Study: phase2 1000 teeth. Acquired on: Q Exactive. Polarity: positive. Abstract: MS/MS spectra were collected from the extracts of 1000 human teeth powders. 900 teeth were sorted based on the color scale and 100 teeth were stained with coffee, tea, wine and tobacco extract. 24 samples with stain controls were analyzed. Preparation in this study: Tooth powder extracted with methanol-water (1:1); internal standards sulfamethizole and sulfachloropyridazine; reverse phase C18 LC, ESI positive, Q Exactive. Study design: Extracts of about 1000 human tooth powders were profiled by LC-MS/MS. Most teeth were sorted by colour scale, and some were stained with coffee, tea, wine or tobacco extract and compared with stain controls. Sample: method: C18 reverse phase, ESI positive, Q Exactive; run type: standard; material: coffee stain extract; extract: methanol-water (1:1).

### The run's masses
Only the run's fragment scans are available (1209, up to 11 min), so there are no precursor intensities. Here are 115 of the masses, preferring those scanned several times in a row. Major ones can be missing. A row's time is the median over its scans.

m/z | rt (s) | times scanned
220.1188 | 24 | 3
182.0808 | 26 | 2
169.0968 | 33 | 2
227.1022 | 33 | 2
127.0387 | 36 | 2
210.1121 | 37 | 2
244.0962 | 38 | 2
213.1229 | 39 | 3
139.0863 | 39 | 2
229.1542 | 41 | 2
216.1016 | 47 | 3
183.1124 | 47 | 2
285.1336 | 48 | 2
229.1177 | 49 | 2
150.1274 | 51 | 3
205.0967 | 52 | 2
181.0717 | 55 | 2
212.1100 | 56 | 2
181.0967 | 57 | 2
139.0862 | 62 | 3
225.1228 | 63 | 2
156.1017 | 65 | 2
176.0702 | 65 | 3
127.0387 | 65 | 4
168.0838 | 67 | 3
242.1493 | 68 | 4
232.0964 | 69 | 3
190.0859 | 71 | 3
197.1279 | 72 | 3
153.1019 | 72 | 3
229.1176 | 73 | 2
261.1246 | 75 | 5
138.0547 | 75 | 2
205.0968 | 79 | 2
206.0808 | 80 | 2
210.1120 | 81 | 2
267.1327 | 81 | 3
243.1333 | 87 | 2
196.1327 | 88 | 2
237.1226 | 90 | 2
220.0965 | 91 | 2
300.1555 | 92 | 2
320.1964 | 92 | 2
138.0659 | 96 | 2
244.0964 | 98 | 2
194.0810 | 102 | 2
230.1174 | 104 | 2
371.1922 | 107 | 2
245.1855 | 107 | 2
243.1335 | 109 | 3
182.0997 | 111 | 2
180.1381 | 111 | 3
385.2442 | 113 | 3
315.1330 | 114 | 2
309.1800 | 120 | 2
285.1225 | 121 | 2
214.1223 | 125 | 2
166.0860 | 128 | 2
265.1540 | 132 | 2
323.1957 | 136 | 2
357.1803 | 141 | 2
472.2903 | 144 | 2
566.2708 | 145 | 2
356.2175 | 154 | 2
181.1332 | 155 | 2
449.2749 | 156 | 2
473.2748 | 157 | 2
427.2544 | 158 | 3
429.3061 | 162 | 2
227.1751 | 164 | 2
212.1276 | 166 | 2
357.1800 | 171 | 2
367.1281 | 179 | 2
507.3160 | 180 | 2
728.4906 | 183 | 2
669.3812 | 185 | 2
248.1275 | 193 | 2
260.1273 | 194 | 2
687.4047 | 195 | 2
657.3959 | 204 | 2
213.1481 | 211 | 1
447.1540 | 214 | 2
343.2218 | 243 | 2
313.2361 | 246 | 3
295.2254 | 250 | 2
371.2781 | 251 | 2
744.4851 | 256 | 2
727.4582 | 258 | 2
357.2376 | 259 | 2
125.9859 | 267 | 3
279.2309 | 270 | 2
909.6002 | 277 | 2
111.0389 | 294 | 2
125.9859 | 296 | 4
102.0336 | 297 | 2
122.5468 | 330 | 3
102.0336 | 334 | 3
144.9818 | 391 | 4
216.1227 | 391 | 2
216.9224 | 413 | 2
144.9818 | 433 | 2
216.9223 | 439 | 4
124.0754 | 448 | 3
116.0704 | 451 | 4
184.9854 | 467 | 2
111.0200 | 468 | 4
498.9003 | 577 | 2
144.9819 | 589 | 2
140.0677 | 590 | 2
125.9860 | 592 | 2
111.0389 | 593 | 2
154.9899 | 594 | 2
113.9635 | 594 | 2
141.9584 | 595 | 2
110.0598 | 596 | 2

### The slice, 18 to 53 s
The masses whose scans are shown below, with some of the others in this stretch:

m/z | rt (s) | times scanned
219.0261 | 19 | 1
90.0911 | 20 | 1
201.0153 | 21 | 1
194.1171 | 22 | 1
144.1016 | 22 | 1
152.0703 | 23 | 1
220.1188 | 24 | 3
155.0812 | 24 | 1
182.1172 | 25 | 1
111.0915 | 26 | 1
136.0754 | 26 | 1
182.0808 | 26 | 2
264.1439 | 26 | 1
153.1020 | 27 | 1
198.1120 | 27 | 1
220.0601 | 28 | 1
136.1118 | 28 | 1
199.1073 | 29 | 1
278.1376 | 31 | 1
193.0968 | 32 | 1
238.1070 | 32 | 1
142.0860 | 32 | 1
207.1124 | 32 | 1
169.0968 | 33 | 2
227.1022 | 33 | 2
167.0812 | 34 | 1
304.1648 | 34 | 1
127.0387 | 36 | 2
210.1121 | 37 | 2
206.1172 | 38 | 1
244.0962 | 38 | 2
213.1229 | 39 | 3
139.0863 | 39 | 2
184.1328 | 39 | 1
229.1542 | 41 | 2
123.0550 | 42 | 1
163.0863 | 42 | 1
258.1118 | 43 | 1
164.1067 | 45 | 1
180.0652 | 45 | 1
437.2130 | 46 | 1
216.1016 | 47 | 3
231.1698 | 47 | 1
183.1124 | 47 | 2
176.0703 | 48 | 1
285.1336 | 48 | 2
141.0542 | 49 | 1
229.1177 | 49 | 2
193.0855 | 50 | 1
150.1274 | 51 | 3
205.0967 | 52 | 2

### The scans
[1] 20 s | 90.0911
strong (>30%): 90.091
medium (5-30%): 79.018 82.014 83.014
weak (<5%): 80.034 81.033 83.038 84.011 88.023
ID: Best ion formula, uncertain: C4H12NO+.

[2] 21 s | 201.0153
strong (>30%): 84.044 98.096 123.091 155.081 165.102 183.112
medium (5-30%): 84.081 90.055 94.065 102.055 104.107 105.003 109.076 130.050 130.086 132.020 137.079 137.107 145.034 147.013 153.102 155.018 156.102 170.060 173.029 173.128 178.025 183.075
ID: Fragments with one fitting formula: 84.044 C4H6NO+. Commonly read as 84.044 (glutamate or glutamine fragment), though other structures fit.

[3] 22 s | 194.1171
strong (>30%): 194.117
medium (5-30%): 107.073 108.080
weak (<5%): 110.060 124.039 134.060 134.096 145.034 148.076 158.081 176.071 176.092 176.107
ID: Ion C11H16NO2+, likely [M+H]+ of C11H15NO2; structure open.
Fragment ions: 194.117 = C11H16NO2+ precursor; 176.107 = C11H14NO+ (loss of H2O); 148.076 = C9H10NO+ (loss of C2H6O); 134.096 = C9H12N+ (loss of C2H4O2); 134.060 = C8H8NO+ (loss of C3H8O); 124.039 = C6H6NO2+ (loss of C5H10); 110.060 = C6H8NO+ (loss of C5H8O); 108.080 = C7H10N+ (loss of C4H6O2); 107.073 = C7H9N+•

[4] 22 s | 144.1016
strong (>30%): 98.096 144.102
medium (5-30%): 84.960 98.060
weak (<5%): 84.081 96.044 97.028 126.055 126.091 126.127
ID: Ion formula C7H14NO2+; adduct and structure open.
Fragment ions: 144.102 = C7H14NO2+ precursor; 98.096 = C6H12N+ (loss of CH2O2); 98.060 = C5H8NO+ (loss of C2H6O)

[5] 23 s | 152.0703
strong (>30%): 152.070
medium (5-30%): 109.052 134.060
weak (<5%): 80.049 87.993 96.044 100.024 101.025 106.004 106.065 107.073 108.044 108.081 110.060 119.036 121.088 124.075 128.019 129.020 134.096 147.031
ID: Ion C8H10NO2+, likely [M+H]+ of C8H9NO2; structure open.
Ranked candidates for C8H9NO2 [M+H]+: 2-(4-hydroxyanilino)acetaldehyde, O=CCNc1ccc(O)cc1 9%; 2-(2-hydroxyanilino)acetaldehyde, O=CCNc1ccccc1O 5%; none of these 86%
Fragment ions: 152.070 = C8H10NO2+ precursor; 134.060 = C8H8NO+ (loss of H2O); 124.075 = C7H10NO+ (loss of CO); 110.060 = C6H8NO+ (loss of C2H2O); 109.052 = C6H7NO+•; 108.081 = C7H10N+ (loss of CO2); 108.044 = C6H6NO+ (loss of C2H4O); 106.065 = C7H8N+ (loss of CH2O2); 96.044 = C5H6NO+ (loss of C3H4O); 80.049 = C5H6N+ (loss of C3H4O2)

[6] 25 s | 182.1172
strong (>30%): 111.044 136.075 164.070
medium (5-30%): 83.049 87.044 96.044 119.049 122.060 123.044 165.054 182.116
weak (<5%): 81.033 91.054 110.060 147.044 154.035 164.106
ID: Ion C10H16NO2+, likely [M+H]+ of C10H15NO2; structure open.
Fragment ions: 182.116 = C10H16NO2+ precursor; 136.075 = C8H10NO+ (loss of C2H6O); 123.044 = C7H7O2+ (loss of C3H9N); 122.060 = C7H8NO+ (loss of C3H8O); 119.049 = C8H7O+; 111.044 = C6H7O2+ (loss of C4H9N); 110.060 = C6H8NO+ (loss of C4H8O); 96.044 = C5H6NO+ (loss of C5H10O); 87.044 = C4H7O2+ (loss of C6H9N); 83.049 = C5H7O+ (loss of C5H9NO)

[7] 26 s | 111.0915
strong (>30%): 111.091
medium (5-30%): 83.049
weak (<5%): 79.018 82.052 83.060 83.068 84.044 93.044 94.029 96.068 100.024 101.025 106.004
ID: Ion formula C6H11N2+; adduct and structure open.

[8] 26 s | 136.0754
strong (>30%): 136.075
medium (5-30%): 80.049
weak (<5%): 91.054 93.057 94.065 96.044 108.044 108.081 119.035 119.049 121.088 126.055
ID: Ion formula C8H10NO+; adduct and structure open.
Fragment ions: 136.075 = C8H10NO+ precursor; 119.049 = C8H7O+ (loss of NH3); 108.081 = C7H10N+ (loss of CO); 108.044 = C6H6NO+ (loss of C2H4); 96.044 = C5H6NO+ (loss of C3H4); 94.065 = C6H8N+ (loss of C2H2O); 93.057 = C6H7N+•; 91.054 = C7H7+ (loss of CH3NO); 80.049 = C5H6N+ (loss of C3H4O)

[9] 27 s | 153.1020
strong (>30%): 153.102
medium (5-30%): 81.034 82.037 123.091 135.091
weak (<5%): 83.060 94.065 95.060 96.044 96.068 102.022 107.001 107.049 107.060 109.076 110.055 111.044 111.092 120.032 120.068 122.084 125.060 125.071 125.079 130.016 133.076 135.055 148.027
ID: Ion C8H13N2O+, likely [M+H]+ of C8H12N2O; structure open.
Fragment ions: 153.102 = C8H13N2O+ precursor; 135.091 = C8H11N2+ (loss of H2O); 125.071 = C6H9N2O+ (loss of C2H4); 123.091 = C7H11N2+ (loss of CH2O); 109.076 = C6H9N2+ (loss of C2H4O); 107.060 = C6H7N2+ (loss of C2H6O); 95.060 = C5H7N2+ (loss of C3H6O); 94.065 = C6H8N+ (loss of C2H5NO); 83.060 = C4H7N2+ (loss of C4H6O); 81.034 = C5H5O+ (loss of C3H8N2)

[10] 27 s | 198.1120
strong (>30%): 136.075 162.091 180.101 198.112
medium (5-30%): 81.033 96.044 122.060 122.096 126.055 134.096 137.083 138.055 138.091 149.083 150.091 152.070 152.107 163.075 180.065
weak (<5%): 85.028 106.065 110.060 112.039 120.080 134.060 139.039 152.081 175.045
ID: Ion C10H16NO3+, likely [M+H]+ of C10H15NO3; structure open.
Fragment ions: 198.112 = C10H16NO3+ precursor; 180.101 = C10H14NO2+ (loss of H2O); 163.075 = C10H11O2+ (loss of H2O + NH3); 162.091 = C10H12NO+ (loss of 2 H2O); 152.107 = C9H14NO+ (loss of CH2O2); 152.070 = C8H10NO2+ (loss of C2H6O); 150.091 = C9H12NO+ (loss of CH4O2); 138.091 = C8H12NO+ (loss of C2H4O2); 138.055 = C7H8NO2+ (loss of C3H8O); 136.075 = C8H10NO+ (loss of C2H6O2); 134.096 = C9H12N+ (loss of CH2O2 + H2O); 126.055 = C6H8NO2+ (loss of C4H8O); 122.096 = C8H12N+ (loss of C2H4O3); 122.060 = C7H8NO+ (loss of C3H8O2); 96.044 = C5H6NO+; 85.028 = C4H5O2+; 81.033 = C5H5O+

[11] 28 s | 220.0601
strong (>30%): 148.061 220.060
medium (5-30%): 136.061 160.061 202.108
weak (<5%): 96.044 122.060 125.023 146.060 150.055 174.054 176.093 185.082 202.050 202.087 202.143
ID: Best ion formula, uncertain: C11H10NO4+. The call may need more than this one scan.

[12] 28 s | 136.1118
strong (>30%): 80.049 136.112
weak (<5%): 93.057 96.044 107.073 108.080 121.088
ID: Ion formula C9H14N+; adduct and structure open.
Fragment ions: 136.112 = C9H14N+ precursor; 108.080 = C7H10N+ (loss of C2H4); 80.049 = C5H6N+ (loss of C4H8)

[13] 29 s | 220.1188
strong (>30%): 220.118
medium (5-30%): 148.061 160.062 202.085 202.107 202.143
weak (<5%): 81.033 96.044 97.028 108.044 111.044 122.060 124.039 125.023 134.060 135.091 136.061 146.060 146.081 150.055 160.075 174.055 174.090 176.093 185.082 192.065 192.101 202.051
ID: Likely Zeatin, CC(=CCNc1nc[nH]c2ncnc1-2)CO (C10H13N5O, [M+H]+). Class: Imidazopyrimidines.
Ranked candidates for C10H13N5O [M+H]+: Zeatin, CC(=CCNc1nc[nH]c2ncnc1-2)CO 70%; none of these 30%
Fragment ions: 220.118 = C10H14N5O+ precursor; 202.107 = C10H12N5+ (loss of H2O); 202.085 = C10H10N4O+•; 185.082 = C10H9N4+ (loss of H2O + NH3); 176.093 = C8H10N5+ (loss of C2H4O); 174.090 = C9H10N4+•; 160.062 = C7H6N5+ (loss of C3H8O); 148.061 = C6H6N5+ from *CNc1nc[nH]c2ncnc1-2; 136.061 = C5H6N5+ protonated adenine; 135.091 = C8H11N2+ (loss of C2H3N3O); 134.060 = C8H8NO+ (loss of C2H6N4); 122.060 = C7H8NO+ (loss of C3H6N4); 108.044 = C6H6NO+; 96.044 = C5H6NO+; 81.033 = C5H5O+

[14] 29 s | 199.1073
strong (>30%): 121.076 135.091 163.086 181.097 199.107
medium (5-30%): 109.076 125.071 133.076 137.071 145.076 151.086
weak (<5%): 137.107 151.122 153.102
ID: Ion C9H15N2O3+, likely [M+H]+ of C9H14N2O3; structure open.
Ranked candidates for C9H14N2O3 [M+H]+: 2-Methyl-3-(2',3',4'-trihydroxybutyl)pyrazine, Cc1nccnc1CC(O)C(O)CO 26%; 4-(6-methylpyrazin-2-yl)butane-1,2,3-triol, Cc1cncc(CC(O)C(O)CO)n1 22%; none of these 52%
Fragment ions: 199.107 = C9H15N2O3+ precursor; 181.097 = C9H13N2O2+ (loss of H2O); 163.086 = C9H11N2O+ (loss of 2 H2O); 153.102 = C8H13N2O+ (loss of CH2O2); 151.086 = C8H11N2O+ (loss of CH4O2); 145.076 = C9H9N2+ (loss of 3 H2O); 137.071 = C7H9N2O+ (loss of C2H6O2); 135.091 = C8H11N2+ (loss of CH2O2 + H2O); 133.076 = C8H9N2+; 125.071 = C6H9N2O+ (loss of C3H6O2); 121.076 = C7H9N2+ (loss of C2H6O3); 109.076 = C6H9N2+ (loss of C3H6O3)

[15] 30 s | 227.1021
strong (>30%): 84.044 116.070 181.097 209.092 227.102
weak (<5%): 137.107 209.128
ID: [M+H]+ of C10H14N2O4. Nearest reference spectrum PyroGlu-Pro, C1CC(=O)NC1C(=O)N1CCCC1C(=O)O; the fit is partial, so an isomer is as likely.
Fragment ions: 227.102 = C10H15N2O4+ precursor; 209.092 = C10H13N2O3+ (loss of H2O); 181.097 = C9H13N2O2+ (loss of CH2O2); 116.070 = C5H10NO2+; 84.044 = C4H6NO+

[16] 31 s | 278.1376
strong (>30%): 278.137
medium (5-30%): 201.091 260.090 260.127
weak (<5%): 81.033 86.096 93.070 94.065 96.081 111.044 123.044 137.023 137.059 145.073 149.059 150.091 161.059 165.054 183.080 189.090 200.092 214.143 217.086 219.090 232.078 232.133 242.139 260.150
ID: Ion C15H20NO4+, likely [M+H]+ of C15H19NO4; structure open.
Fragment ions: 278.137 = C15H20NO4+ precursor; 260.127 = C15H18NO3+ (loss of H2O); 232.133 = C14H18NO2+ (loss of CH2O2); 217.086 = C13H13O3+ (loss of C2H7NO); 201.091 = C13H13O2+ (loss of C2H7NO2); 189.090 = C12H13O2+ (loss of C3H7NO2); 183.080 = C13H11O+; 165.054 = C9H9O3+; 161.059 = C10H9O2+; 150.091 = C9H12NO+; 149.059 = C9H9O2+; 137.059 = C8H9O2+; 137.023 = C7H5O3+; 123.044 = C7H7O2+; 96.081 = C6H10N+; 94.065 = C6H8N+; 93.070 = C7H9+; 81.033 = C5H5O+

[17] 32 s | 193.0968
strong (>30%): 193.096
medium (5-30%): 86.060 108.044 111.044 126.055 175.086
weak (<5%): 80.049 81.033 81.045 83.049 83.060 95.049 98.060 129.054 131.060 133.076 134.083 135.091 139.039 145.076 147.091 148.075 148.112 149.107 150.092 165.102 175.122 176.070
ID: Ion formula C10H13N2O2+; adduct and structure open.
Fragment ions: 193.096 = C10H13N2O2+ precursor; 175.086 = C10H11N2O+ (loss of H2O); 165.102 = C9H13N2O+ (loss of CO); 149.107 = C9H13N2+ (loss of CO2); 147.091 = C9H11N2+ (loss of CH2O2); 145.076 = C9H9N2+ (loss of CH4O2); 135.091 = C8H11N2+ (loss of C2H2O2); 131.060 = C8H7N2+ (loss of C2H6O2); 126.055 = C6H8NO2+ (loss of C4H5N); 111.044 = C6H7O2+ (loss of C4H6N2); 108.044 = C6H6NO+ (loss of C4H7NO); 98.060 = C5H8NO+ (loss of C5H5NO); 95.049 = C6H7O+ (loss of C4H6N2O); 86.060 = C4H8NO+; 83.060 = C4H7N2+; 83.049 = C5H7O+; 81.045 = C4H5N2+; 81.033 = C5H5O+; 80.049 = C5H6N+

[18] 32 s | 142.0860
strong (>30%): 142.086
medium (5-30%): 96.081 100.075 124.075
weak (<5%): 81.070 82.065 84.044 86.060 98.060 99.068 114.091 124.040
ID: Ion formula C7H12NO2+; adduct and structure open.
Ranked candidates for C7H11NO2 [M+H]+: 1-(2-oxopropyl)pyrrolidin-2-one, CC(=O)CN1CCCC1=O 33%; none of these 67%
Fragment ions: 142.086 = C7H12NO2+ precursor; 124.075 = C7H10NO+ (loss of H2O); 114.091 = C6H12NO+ (loss of CO); 100.075 = C5H10NO+ (loss of C2H2O); 96.081 = C6H10N+ (loss of CH2O2); 86.060 = C4H8NO+ (loss of C3H4O); 82.065 = C5H8N+ (loss of C2H4O2)

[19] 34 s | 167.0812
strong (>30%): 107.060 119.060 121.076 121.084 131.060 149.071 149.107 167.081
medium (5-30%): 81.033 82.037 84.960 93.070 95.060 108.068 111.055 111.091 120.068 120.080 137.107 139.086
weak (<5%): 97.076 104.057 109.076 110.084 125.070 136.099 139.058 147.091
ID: Ion C8H11N2O2+, likely [M+H]+ of C8H10N2O2; structure open.
Ranked candidates for C8H10N2O2 [M+H]+: 5,7,8,9-tetrahydrooxepino[3,4-b]pyrazin-8-ol, OC1COCc2nccnc2C1 10%; [(7S)-7,8-dihydro-5H-pyrano[3,4-b]pyrazin-7-yl]methanol, OCC1Cc2nccnc2CO1 5%; none of these 85%
Fragment ions: 167.081 = C8H11N2O2+ precursor; 149.071 = C8H9N2O+ (loss of H2O); 139.086 = C7H11N2O+ (loss of CO); 131.060 = C8H7N2+ (loss of 2 H2O); 121.076 = C7H9N2+ (loss of CH2O2); 119.060 = C7H7N2+ (loss of CH4O2); 111.091 = C6H11N2+ (loss of C2O2); 111.055 = C5H7N2O+ (loss of C3H4O); 109.076 = C6H9N2+ (loss of C2H2O2); 108.068 = C6H8N2+•; 107.060 = C6H7N2+ (loss of C2H4O2); 95.060 = C5H7N2+ (loss of C3H4O2); 93.070 = C7H9+ (loss of CH2N2O2); 81.033 = C5H5O+ (loss of C3H6N2O)

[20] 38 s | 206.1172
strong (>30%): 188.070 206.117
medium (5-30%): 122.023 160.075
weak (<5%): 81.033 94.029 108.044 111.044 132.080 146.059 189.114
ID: Ion C12H16NO2+, likely [M+H]+ of C12H15NO2; structure open.

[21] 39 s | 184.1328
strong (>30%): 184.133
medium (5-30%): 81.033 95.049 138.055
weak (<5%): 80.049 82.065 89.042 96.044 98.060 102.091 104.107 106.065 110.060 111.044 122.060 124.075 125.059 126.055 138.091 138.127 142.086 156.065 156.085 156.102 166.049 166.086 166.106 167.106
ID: Ion C10H18NO2+, likely [M+H]+ of C10H17NO2; structure open.
Fragment ions: 184.133 = C10H18NO2+ precursor; 156.102 = C8H14NO2+ (loss of C2H4); 142.086 = C7H12NO2+ (loss of C3H6); 138.127 = C9H16N+ (loss of CH2O2); 138.091 = C8H12NO+ (loss of C2H6O); 125.059 = C7H9O2+ (loss of C3H9N); 124.075 = C7H10NO+ (loss of C3H8O); 110.060 = C6H8NO+ (loss of C4H10O); 106.065 = C7H8N+; 104.107 = C5H14NO+ (loss of C5H4O); 102.091 = C5H12NO+ (loss of C5H6O); 95.049 = C6H7O+ (loss of C4H11NO); 82.065 = C5H8N+; 81.033 = C5H5O+

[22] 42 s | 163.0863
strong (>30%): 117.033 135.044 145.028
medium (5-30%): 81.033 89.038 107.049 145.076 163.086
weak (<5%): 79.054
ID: Ion C9H11N2O+, likely [M+H]+ of C9H10N2O; structure open.

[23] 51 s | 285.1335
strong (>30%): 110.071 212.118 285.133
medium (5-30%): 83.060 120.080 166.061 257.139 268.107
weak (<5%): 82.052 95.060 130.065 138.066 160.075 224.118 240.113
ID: Likely CYCLO(-HIS-PHE), O=C1NC(Cc2cnc[nH]2)C(=O)NC1Cc1ccccc1 or a close isomer (C15H16N4O2, [M+H]+). Class: Carboxylic acids and derivatives.
Fragment ions: 285.133 = C15H17N4O2+ precursor; 268.107 = C15H14N3O2+ (loss of NH3); 257.139 = C14H17N4O+ (loss of CO); 212.118 = C13H14N3+ (loss of C2H3NO2); 166.061 = C7H8N3O2+; 160.075 = C10H10NO+; 120.080 = C8H10N+; 110.071 = C5H8N3+; 83.060 = C4H7N2+

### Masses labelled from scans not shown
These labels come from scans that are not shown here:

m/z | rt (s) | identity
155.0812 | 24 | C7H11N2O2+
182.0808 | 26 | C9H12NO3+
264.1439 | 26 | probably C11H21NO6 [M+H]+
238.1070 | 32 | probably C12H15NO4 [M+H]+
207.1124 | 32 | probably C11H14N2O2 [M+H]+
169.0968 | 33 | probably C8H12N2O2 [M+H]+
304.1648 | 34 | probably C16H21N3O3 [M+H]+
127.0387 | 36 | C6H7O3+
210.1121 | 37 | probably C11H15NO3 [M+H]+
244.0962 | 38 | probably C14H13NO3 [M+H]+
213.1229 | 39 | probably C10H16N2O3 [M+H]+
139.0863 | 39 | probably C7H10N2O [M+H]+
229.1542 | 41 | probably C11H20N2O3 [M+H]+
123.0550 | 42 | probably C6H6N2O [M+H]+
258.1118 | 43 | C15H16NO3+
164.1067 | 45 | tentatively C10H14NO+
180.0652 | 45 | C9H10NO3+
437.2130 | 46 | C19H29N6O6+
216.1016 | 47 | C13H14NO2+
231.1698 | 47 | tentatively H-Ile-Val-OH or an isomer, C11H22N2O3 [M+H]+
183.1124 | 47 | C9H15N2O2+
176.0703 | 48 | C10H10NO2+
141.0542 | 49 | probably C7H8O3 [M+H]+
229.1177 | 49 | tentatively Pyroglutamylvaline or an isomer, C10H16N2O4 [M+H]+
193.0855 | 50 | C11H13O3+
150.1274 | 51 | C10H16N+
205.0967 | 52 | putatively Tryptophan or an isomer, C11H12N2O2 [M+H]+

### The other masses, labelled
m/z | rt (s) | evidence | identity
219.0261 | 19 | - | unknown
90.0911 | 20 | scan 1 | tentatively C4H12NO+
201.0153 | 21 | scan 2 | unknown
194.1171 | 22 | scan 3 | probably C11H15NO2 [M+H]+
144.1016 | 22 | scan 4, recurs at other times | C7H14NO2+ (perhaps background, or a peak's tail)
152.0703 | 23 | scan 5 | probably C8H9NO2 [M+H]+
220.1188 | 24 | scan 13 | likely Zeatin, C10H13N5O [M+H]+
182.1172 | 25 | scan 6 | probably C10H15NO2 [M+H]+
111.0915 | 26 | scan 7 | probably C6H11N2+
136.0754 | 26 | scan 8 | C8H10NO+
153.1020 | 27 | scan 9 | probably C8H12N2O [M+H]+
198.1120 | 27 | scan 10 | probably C10H15NO3 [M+H]+
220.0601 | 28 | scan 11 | tentatively C11H10NO4+
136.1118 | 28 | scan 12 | C9H14N+
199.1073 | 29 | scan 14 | probably C9H14N2O3 [M+H]+
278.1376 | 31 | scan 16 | probably C15H19NO4 [M+H]+
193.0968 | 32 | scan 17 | C10H13N2O2+
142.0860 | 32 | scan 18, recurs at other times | C7H12NO2+ (perhaps background, or a peak's tail)
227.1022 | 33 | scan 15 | tentatively PyroGlu-Pro or an isomer, C10H14N2O4 [M+H]+
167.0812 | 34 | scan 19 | probably C8H10N2O2 [M+H]+
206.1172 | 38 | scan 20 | probably C12H15NO2 [M+H]+
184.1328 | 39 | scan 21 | probably C10H17NO2 [M+H]+
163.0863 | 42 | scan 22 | probably C9H10N2O [M+H]+
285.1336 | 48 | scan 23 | likely CYCLO(-HIS-PHE) or an isomer, C15H16N4O2 [M+H]+